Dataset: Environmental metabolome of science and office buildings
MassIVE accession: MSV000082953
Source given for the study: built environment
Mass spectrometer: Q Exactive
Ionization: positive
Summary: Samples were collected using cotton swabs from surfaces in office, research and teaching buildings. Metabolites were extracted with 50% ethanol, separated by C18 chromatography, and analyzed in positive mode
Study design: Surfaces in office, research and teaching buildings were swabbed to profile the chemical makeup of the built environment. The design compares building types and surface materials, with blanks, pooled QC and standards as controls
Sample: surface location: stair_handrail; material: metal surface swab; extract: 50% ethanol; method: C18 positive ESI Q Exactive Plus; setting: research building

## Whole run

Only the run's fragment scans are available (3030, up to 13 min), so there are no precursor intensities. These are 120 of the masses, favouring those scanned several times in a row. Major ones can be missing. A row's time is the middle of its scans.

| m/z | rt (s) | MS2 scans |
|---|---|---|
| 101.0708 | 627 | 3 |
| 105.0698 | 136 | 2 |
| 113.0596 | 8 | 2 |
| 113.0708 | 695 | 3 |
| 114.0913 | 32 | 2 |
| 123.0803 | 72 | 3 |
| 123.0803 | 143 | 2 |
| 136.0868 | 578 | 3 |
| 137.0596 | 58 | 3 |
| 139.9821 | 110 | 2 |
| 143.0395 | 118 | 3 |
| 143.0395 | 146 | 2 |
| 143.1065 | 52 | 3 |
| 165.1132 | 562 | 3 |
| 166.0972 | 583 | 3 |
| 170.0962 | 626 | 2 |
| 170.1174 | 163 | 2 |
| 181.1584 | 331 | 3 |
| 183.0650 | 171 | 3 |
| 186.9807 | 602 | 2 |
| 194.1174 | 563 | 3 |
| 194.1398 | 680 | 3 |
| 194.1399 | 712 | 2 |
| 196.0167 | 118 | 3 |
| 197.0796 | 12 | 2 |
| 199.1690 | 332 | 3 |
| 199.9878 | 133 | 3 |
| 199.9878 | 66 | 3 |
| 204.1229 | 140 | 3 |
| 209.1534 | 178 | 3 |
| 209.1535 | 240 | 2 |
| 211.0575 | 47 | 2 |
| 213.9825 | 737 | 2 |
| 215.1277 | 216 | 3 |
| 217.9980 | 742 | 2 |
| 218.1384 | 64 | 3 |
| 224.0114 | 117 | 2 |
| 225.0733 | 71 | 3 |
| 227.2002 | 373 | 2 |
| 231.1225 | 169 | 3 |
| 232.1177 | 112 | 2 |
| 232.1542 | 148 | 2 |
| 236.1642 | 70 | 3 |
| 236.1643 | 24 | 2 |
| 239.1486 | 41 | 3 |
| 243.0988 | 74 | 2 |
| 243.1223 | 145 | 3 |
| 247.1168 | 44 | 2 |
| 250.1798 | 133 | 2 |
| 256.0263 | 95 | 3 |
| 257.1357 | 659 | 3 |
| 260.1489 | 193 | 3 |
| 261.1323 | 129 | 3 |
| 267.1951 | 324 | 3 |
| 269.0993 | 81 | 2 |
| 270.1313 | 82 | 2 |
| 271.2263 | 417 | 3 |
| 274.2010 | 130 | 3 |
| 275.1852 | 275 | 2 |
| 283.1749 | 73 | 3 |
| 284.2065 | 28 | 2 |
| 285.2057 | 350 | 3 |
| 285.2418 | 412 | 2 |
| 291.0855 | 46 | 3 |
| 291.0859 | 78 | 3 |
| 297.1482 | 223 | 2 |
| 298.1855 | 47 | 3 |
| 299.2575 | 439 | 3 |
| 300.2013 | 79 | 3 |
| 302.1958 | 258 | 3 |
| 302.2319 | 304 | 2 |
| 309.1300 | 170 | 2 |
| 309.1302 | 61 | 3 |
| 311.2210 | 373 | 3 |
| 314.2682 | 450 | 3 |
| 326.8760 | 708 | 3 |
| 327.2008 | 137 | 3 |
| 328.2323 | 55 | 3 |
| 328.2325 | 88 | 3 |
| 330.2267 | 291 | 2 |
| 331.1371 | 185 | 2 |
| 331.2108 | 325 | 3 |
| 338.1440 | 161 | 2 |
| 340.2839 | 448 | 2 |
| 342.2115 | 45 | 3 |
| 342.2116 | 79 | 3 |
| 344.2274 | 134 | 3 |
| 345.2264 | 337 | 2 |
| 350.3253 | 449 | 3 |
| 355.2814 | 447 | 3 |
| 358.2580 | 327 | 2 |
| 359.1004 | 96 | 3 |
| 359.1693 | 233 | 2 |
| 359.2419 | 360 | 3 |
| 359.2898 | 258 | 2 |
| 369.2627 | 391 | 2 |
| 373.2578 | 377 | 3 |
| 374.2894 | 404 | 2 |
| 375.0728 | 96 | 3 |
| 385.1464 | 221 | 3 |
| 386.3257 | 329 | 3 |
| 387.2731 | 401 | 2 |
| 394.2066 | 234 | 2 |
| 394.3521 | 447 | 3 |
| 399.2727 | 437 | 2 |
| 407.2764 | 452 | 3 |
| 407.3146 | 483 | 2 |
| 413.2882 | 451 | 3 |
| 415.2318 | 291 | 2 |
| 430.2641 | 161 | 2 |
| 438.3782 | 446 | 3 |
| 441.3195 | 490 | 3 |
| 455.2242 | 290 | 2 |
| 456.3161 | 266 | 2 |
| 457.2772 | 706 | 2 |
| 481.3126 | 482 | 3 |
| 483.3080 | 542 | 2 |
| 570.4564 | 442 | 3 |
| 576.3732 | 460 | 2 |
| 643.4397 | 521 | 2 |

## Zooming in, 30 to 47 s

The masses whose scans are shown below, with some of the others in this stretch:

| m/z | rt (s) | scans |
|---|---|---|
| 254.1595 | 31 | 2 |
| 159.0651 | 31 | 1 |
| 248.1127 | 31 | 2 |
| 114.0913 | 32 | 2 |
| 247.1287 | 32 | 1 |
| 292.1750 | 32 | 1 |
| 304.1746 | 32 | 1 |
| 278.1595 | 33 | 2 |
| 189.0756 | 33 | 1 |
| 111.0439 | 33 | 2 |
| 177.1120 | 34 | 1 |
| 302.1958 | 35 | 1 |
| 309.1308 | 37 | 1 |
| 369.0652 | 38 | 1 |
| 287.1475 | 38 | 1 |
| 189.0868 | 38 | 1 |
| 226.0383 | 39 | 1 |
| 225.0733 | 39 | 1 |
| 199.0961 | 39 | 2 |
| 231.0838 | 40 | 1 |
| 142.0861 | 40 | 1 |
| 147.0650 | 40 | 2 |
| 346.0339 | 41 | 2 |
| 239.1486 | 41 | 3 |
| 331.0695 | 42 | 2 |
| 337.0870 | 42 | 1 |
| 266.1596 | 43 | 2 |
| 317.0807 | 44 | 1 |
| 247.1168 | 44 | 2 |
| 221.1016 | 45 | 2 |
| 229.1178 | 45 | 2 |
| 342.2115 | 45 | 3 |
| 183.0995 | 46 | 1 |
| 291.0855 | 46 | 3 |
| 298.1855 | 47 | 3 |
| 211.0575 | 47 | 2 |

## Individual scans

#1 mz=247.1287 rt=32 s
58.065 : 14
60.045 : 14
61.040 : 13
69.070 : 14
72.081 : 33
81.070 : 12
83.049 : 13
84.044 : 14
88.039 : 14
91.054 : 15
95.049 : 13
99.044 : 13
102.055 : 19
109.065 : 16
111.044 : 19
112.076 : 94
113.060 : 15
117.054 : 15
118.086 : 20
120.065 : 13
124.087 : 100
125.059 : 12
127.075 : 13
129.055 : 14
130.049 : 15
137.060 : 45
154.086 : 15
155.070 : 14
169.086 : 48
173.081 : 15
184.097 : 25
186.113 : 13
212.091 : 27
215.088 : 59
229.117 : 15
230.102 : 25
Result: Ion C10H19N2O5+, likely [M+H]+ of C10H18N2O5; structure open. (p = 0.92).
Assigned peaks:
- m/z 58.065 C3H8N+
- m/z 60.045 C2H6NO+
- m/z 69.070 C5H9+
- m/z 72.081 C4H10N+
- m/z 81.070 C6H9+
- m/z 83.049 C5H7O+
- m/z 84.044 C4H6NO+
- m/z 88.039 C3H6NO2+
- m/z 91.054 C7H7+
- m/z 95.049 C6H7O+
- m/z 99.044 C5H7O2+
- m/z 102.055 C4H8NO2+
- m/z 109.065 C7H9O+
- m/z 111.044 C6H7O2+
- m/z 112.076 C6H10NO+
- m/z 113.060 C6H9O2+
- m/z 117.054 C5H9O3+
- m/z 118.086 C5H12NO2+
- m/z 120.065 C4H10NO3+
- m/z 125.059 C7H9O2+
- m/z 127.075 C7H11O2+
- m/z 129.055 C6H9O3+
- m/z 130.049 C5H8NO3+
- m/z 137.060 C8H9O2+
- m/z 154.086 C8H12NO2+ loss of C2H7NO3
- m/z 155.070 C8H11O3+ loss of C2H8N2O2
- m/z 169.086 C9H13O3+ loss of CH6N2O2
- m/z 173.081 C8H13O4+ loss of C2H6N2O
- m/z 184.097 C9H14NO3+ loss of CH5NO2
- m/z 186.113 C9H16NO3+ loss of CH3NO2
- m/z 212.091 C10H14NO4+ loss of H2O + NH3
- m/z 230.102 C10H16NO5+ loss of NH3

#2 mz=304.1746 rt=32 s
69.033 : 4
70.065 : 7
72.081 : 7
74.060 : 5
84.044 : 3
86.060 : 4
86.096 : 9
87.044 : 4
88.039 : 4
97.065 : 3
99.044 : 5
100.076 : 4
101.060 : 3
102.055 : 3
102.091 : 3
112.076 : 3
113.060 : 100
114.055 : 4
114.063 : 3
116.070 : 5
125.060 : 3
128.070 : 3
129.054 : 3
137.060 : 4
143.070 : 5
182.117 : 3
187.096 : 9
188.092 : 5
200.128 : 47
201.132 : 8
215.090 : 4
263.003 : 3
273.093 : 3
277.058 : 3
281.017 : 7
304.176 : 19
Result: Best ion formula, uncertain: C14H26NO6+. (p = 0.59). Likely class: Carboxylic acids and derivatives.
Assigned peaks:
- m/z 69.033 C4H5O+
- m/z 70.065 C4H8N+
- m/z 72.081 C4H10N+
- m/z 74.060 C3H8NO+
- m/z 86.096 C5H12N+
- m/z 99.044 C5H7O2+
- m/z 113.060 C6H9O2+
- m/z 114.055 C5H8NO2+
- m/z 116.070 C5H10NO2+
- m/z 137.060 C8H9O2+
- m/z 143.070 C7H11O3+
- m/z 187.096 C9H15O4+
- m/z 188.092 C8H14NO4+
- m/z 200.128 C10H18NO3+
- m/z 304.176 C14H26NO6+ (precursor)

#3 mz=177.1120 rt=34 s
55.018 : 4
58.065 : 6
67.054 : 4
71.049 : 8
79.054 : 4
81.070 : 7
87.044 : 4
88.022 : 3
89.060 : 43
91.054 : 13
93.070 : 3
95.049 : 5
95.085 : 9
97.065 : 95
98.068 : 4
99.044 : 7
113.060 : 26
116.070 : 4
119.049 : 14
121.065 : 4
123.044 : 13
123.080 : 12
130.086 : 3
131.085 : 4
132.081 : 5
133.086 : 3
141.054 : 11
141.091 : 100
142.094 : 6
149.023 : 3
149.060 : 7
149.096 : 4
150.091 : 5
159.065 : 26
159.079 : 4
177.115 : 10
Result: Ion C8H17O4+, likely [M+H]+ of C8H16O4; structure open. This scan alone may not settle the call. (p = 0.78).
Ranked candidates for C8H16O4 [M+H]+:
- 2,3,5,6-tetramethyl-1,4-dioxane-2,5-diol, CC1OC(C)(O)C(C)OC1(C)O, p=19%
- 2,3-Dihydropyrenophorolic acid, CC(O)CCC(O)CCC(=O)O, p=6%
- other, p=75%
Assigned peaks:
- m/z 71.049 C4H7O+
- m/z 81.070 C6H9+
- m/z 87.044 C4H7O2+ loss of C4H10O2
- m/z 89.060 C4H9O2+ loss of C4H8O2
- m/z 91.054 C7H7+
- m/z 95.049 C6H7O+
- m/z 95.085 C7H11+
- m/z 97.065 C6H9O+
- m/z 99.044 C5H7O2+
- m/z 113.060 C6H9O2+
- m/z 123.080 C8H11O+ loss of 3 H2O
- m/z 141.091 C8H13O2+ loss of 2 H2O

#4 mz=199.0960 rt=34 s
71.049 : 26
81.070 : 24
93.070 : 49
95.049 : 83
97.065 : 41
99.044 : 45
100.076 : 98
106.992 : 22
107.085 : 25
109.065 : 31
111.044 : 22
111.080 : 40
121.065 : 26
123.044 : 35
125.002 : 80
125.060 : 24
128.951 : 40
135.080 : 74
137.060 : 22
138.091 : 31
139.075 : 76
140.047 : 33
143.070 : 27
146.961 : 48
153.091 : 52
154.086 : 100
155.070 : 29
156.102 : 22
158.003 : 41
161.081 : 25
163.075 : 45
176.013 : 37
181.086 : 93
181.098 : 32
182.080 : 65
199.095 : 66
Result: Neutral losses: H2O to 181.086, CH2O2 to 153.091, C2H4O2 to 139.075, CH2O2 + H2O to 135.080. Fragments with one fitting formula: 155.070 C8H11O3+, 154.086 C8H12NO2+, 143.070 C7H11O3+, 138.091 C8H12NO+, 137.060 C8H9O2+, 135.080 C9H11O+, 125.060 C7H9O2+, 123.044 C7H7O2+, 121.065 C8H9O+, 111.080 C7H11O+, 111.044 C6H7O2+, 109.065 C7H9O+, 107.085 C8H11+, 99.044 C5H7O2+, 97.065 C6H9O+, 95.049 C6H7O+, 93.070 C7H9+, 81.070 C6H9+, 71.049 C4H7O+. No formula scored well. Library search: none.

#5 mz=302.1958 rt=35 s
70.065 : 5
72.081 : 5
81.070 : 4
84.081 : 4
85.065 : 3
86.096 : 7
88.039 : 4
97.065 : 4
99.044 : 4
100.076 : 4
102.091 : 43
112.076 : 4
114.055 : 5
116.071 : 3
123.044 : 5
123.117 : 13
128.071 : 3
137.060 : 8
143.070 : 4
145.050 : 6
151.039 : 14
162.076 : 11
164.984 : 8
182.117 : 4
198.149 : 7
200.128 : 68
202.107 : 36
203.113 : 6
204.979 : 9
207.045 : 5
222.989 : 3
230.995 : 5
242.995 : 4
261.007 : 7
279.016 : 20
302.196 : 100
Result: Best ion formula, uncertain: C15H28NO5+. (p = 0.63).
Ranked candidates for C15H27NO5 [M+H]+:
- CC1(C)CC(O)CC(C)(C)N1C(CCCC(=O)O)C(=O)O (in silico), p=15%
- other, p=85%
Assigned peaks:
- m/z 70.065 C4H8N+
- m/z 72.081 C4H10N+
- m/z 81.070 C6H9+
- m/z 84.081 C5H10N+
- m/z 85.065 C5H9O+
- m/z 86.096 C5H12N+
- m/z 88.039 C3H6NO2+
- m/z 97.065 C6H9O+
- m/z 99.044 C5H7O2+
- m/z 100.076 C5H10NO+
- m/z 102.091 C5H12NO+
- m/z 112.076 C6H10NO+
- m/z 114.055 C5H8NO2+
- m/z 116.071 C5H10NO2+
- m/z 123.044 C7H7O2+
- m/z 123.117 C9H15+
- m/z 128.071 C6H10NO2+
- m/z 137.060 C8H9O2+
- m/z 143.070 C7H11O3+
- m/z 145.050 C6H9O4+
- m/z 151.039 C8H7O3+
- m/z 162.076 C6H12NO4+
- m/z 182.117 C10H16NO2+
- m/z 198.149 C11H20NO2+
- m/z 200.128 C10H18NO3+
- m/z 202.107 C9H16NO4+
- m/z 302.196 C15H28NO5+ (precursor)

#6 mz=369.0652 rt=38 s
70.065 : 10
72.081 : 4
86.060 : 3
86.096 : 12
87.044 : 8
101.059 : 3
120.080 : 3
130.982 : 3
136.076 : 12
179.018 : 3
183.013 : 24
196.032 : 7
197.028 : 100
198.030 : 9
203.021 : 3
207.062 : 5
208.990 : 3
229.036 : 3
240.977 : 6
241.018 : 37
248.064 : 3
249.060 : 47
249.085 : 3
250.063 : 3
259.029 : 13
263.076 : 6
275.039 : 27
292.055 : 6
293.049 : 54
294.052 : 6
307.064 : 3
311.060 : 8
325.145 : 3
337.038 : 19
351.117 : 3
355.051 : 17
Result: Neutral losses: CH4O to 337.038. Fragments with one fitting formula: 136.076 C8H10NO+, 87.044 C4H7O2+, 86.096 C5H12N+, 70.065 C4H8N+. No formula scored well. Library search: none.

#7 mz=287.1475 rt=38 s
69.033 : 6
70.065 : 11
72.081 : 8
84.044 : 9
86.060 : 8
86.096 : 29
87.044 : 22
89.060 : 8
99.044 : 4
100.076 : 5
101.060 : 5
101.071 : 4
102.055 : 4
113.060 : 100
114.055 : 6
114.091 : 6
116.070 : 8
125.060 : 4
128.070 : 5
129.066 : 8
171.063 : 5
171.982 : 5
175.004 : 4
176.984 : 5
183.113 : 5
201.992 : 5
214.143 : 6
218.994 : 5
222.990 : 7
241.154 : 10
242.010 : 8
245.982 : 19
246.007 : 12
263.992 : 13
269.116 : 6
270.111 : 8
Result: Fragments with one fitting formula: 129.066 C5H9N2O2+, 128.070 C6H10NO2+, 116.070 C5H10NO2+, 114.091 C6H12NO+, 114.055 C5H8NO2+, 113.060 C6H9O2+, 100.076 C5H10NO+, 89.060 C4H9O2+, 87.044 C4H7O2+, 86.096 C5H12N+, 86.060 C4H8NO+, 84.044 C4H6NO+, 72.081 C4H10N+, 70.065 C4H8N+, 69.033 C4H5O+. Possible markers: 86.096 (leucine or isoleucine immonium). No formula scored well. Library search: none.

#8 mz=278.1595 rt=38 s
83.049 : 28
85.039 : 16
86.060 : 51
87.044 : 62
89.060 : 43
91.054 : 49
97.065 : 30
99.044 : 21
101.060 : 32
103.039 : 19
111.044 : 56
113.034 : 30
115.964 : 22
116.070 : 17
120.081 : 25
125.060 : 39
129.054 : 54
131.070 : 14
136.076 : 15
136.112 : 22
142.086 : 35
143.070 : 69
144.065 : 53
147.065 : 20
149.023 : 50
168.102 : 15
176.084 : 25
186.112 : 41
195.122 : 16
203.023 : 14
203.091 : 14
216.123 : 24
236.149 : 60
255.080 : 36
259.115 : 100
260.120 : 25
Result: Best ion formula, uncertain: C12H24NO6+. This scan alone may not settle the call. (p = 0.84).
Assigned peaks:
- m/z 83.049 C5H7O+
- m/z 87.044 C4H7O2+
- m/z 89.060 C4H9O2+
- m/z 91.054 C7H7+
- m/z 97.065 C6H9O+
- m/z 99.044 C5H7O2+
- m/z 101.060 C5H9O2+
- m/z 103.039 C4H7O3+
- m/z 111.044 C6H7O2+
- m/z 125.060 C7H9O2+
- m/z 129.054 C6H9O3+
- m/z 131.070 C6H11O3+
- m/z 143.070 C7H11O3+
- m/z 147.065 C6H11O4+
- m/z 149.023 C8H5O3+
- m/z 168.102 C9H14NO2+
- m/z 176.084 C11H12O2+•
- m/z 186.112 C9H16NO3+ loss of C3H8O3
- m/z 195.122 C8H19O5+ loss of C4H5NO
- m/z 203.091 C9H15O5+ loss of C3H9NO
- m/z 216.123 C10H18NO4+ loss of C2H6O2
- m/z 236.149 C10H22NO5+ loss of C2H2O

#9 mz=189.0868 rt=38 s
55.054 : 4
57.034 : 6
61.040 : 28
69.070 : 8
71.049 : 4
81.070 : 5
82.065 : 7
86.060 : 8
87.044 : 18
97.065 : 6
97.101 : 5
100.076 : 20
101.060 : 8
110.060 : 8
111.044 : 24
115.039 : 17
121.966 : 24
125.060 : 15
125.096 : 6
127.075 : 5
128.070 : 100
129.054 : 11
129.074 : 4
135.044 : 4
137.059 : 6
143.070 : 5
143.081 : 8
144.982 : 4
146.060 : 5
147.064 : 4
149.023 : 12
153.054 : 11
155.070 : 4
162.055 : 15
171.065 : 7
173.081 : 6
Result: Tentatively 6-(carbamoylamino)-6-oxohexanoic acid, NC(=O)NC(=O)CCCCC(=O)O (C7H12N2O4, [M+H]+). (p = 0.55).
Ranked candidates for C7H12N2O4 [M+H]+:
- 6-(carbamoylamino)-6-oxohexanoic acid, NC(=O)NC(=O)CCCCC(=O)O, p=55%
- other, p=45%
Assigned peaks:
- m/z 55.054 C4H7+
- m/z 57.034 C3H5O+
- m/z 69.070 C5H9+
- m/z 81.070 C6H9+
- m/z 82.065 C5H8N+
- m/z 86.060 C4H8NO+
- m/z 87.044 C4H7O2+
- m/z 97.065 C6H9O+ loss of CH4N2O3
- m/z 100.076 C5H10NO+ loss of C2H3NO3
- m/z 101.060 C5H9O2+ loss of C2H4N2O2
- m/z 110.060 C6H8NO+ loss of CH5NO3
- m/z 111.044 C6H7O2+ loss of CH6N2O2
- m/z 115.039 C5H7O3+ loss of C2H6N2O
- m/z 128.070 C6H10NO2+ loss of CH3NO2
- m/z 129.054 C6H9O3+ loss of CH4N2O
- m/z 143.081 C6H11N2O2+ loss of CH2O2

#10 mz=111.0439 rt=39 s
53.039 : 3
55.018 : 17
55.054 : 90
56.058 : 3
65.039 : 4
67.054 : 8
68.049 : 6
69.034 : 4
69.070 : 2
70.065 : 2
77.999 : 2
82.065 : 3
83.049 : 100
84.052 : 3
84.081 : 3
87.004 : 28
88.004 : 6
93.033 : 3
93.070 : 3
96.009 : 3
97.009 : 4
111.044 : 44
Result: The ion is C6H7O2+. (p = 0.96).
Assigned peaks:
- m/z 55.018 C3H3O+ loss of C3H4O
- m/z 55.054 C4H7+ loss of C2O2
- m/z 67.054 C5H7+ loss of CO2
- m/z 69.034 C4H5O+ loss of C2H2O
- m/z 83.049 C5H7O+ loss of CO
- m/z 111.044 C6H7O2+ (precursor)

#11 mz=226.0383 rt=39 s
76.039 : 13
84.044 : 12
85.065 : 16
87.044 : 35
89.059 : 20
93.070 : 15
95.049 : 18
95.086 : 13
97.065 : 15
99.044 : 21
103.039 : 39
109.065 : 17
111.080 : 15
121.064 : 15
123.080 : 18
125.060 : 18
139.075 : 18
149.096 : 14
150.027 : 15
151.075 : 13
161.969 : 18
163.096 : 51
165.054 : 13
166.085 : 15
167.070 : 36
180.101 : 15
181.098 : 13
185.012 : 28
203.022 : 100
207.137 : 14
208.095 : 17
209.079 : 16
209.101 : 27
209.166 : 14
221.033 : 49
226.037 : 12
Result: Fragments with one fitting formula: 121.064 C8H9O+, 109.065 C7H9O+, 103.039 C4H7O3+, 99.044 C5H7O2+, 97.065 C6H9O+, 95.049 C6H7O+, 93.070 C7H9+, 89.059 C4H9O2+, 87.044 C4H7O2+, 85.065 C5H9O+, 84.044 C4H6NO+, 76.039 C2H6NO2+. Possible markers: 89.059 (polyethylene glycol unit). No formula scored well. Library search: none.

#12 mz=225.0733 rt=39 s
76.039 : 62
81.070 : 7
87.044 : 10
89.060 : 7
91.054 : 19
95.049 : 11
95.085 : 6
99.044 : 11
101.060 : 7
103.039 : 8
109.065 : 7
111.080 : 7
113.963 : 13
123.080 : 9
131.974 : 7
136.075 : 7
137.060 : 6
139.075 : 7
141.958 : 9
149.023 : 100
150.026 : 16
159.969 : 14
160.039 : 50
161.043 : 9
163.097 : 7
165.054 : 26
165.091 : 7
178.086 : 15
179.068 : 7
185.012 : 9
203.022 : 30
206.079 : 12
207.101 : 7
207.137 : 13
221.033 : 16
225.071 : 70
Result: Fragments with one fitting formula: 123.080 C8H11O+, 111.080 C7H11O+, 109.065 C7H9O+, 103.039 C4H7O3+, 101.060 C5H9O2+, 99.044 C5H7O2+, 95.085 C7H11+, 95.049 C6H7O+, 89.060 C4H9O2+, 87.044 C4H7O2+, 81.070 C6H9+, 76.039 C2H6NO2+. No formula scored well. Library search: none.

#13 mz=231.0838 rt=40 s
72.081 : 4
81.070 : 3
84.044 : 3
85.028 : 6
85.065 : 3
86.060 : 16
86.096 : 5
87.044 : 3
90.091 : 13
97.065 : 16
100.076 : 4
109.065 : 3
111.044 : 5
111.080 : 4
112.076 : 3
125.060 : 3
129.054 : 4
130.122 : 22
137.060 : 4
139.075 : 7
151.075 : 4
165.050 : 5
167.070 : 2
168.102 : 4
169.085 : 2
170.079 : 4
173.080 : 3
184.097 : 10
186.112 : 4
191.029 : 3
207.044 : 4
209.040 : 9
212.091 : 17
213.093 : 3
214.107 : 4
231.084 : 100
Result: Fragments with one fitting formula: 112.076 C6H10NO+, 100.076 C5H10NO+, 87.044 C4H7O2+, 86.060 C4H8NO+, 85.065 C5H9O+, 84.044 C4H6NO+, 81.070 C6H9+, 72.081 C4H10N+. No formula scored well. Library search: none.

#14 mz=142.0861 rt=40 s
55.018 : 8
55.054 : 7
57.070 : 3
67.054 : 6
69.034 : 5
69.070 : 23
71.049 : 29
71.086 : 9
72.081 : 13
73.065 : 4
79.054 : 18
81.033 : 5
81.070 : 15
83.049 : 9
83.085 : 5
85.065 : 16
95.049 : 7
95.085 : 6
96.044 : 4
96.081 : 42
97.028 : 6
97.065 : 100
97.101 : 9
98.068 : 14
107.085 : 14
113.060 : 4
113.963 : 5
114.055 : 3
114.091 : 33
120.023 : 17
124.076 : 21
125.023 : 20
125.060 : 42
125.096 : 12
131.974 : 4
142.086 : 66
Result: The ion is C7H12NO2+. (p = 1.00).
Assigned peaks:
- m/z 55.018 C3H3O+ loss of C4H9NO
- m/z 55.054 C4H7+ loss of C3H5NO2
- m/z 67.054 C5H7+ loss of C2H5NO2
- m/z 69.034 C4H5O+ loss of C3H7NO
- m/z 69.070 C5H9+ loss of C2H3NO2
- m/z 71.049 C4H7O+ loss of C3H5NO
- m/z 71.086 C5H11+ loss of C2HNO2
- m/z 72.081 C4H10N+ loss of C3H2O2
- m/z 73.065 C4H9O+ loss of C3H3NO
- m/z 79.054 C6H7+ loss of CH5NO2
- m/z 81.033 C5H5O+ loss of C2H7NO
- m/z 81.070 C6H9+ loss of CH3NO2
- m/z 83.049 C5H7O+ loss of C2H5NO
- m/z 83.085 C6H11+ loss of CHNO2
- m/z 85.065 C5H9O+ loss of C2H3NO
- m/z 95.049 C6H7O+ loss of CH5NO
- m/z 96.044 C5H6NO+ loss of C2H6O
- m/z 96.081 C6H10N+ loss of CH2O2
- m/z 97.028 C5H5O2+ loss of C2H7N
- m/z 97.065 C6H9O+ loss of CH3NO
- m/z 113.060 C6H9O2+ loss of CH3N
- m/z 114.091 C6H12NO+ loss of CO
- m/z 124.076 C7H10NO+ loss of H2O
- m/z 125.060 C7H9O2+ loss of NH3
- m/z 142.086 C7H12NO2+ (precursor)

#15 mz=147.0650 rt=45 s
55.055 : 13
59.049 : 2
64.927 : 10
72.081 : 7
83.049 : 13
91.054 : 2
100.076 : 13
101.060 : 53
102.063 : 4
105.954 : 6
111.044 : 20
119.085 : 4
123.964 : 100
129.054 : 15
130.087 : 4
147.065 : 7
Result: The ion is C6H11O4+. (p = 1.00).
Assigned peaks:
- m/z 55.055 C4H7+ loss of C2H4O4
- m/z 83.049 C5H7O+ loss of CH2O2 + H2O
- m/z 101.060 C5H9O2+ loss of CH2O2
- m/z 111.044 C6H7O2+ loss of 2 H2O
- m/z 129.054 C6H9O3+ loss of H2O
- m/z 147.065 C6H11O4+ (precursor)

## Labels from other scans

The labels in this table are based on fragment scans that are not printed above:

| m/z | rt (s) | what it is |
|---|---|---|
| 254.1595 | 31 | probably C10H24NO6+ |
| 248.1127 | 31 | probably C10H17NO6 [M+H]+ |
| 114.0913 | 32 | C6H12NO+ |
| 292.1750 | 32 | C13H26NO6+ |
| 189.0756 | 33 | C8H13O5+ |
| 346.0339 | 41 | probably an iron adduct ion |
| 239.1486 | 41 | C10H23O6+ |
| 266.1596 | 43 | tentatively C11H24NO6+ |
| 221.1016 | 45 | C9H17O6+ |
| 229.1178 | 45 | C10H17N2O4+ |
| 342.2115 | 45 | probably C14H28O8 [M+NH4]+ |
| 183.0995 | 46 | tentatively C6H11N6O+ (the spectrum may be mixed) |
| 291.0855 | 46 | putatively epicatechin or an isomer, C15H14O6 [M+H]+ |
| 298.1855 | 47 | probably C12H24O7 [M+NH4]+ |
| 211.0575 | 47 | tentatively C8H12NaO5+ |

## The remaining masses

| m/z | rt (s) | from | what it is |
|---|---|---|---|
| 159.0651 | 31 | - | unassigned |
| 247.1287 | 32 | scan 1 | probably C10H18N2O5 [M+H]+ |
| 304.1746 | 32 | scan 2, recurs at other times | tentatively C14H26NO6+ (perhaps background, or a peak's tail) |
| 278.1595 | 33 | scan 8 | tentatively C12H24NO6+ |
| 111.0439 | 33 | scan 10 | C6H7O2+ |
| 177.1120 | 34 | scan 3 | probably C8H16O4 [M+H]+ |
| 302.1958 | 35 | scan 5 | tentatively C15H28NO5+ |
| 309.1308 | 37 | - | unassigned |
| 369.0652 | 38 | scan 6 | unassigned |
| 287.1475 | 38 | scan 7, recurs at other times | unassigned (perhaps background, or a peak's tail) |
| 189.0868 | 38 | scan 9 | tentatively 6-(carbamoylamino)-6-oxohexanoic acid, C7H12N2O4 [M+H]+ |
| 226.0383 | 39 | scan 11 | unassigned |
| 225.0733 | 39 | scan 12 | unassigned |
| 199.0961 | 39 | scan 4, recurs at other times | unassigned (perhaps background, or a peak's tail) |
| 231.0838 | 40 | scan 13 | unassigned |
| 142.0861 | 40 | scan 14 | C7H12NO2+ |
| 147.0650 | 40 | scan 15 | C6H11O4+ |
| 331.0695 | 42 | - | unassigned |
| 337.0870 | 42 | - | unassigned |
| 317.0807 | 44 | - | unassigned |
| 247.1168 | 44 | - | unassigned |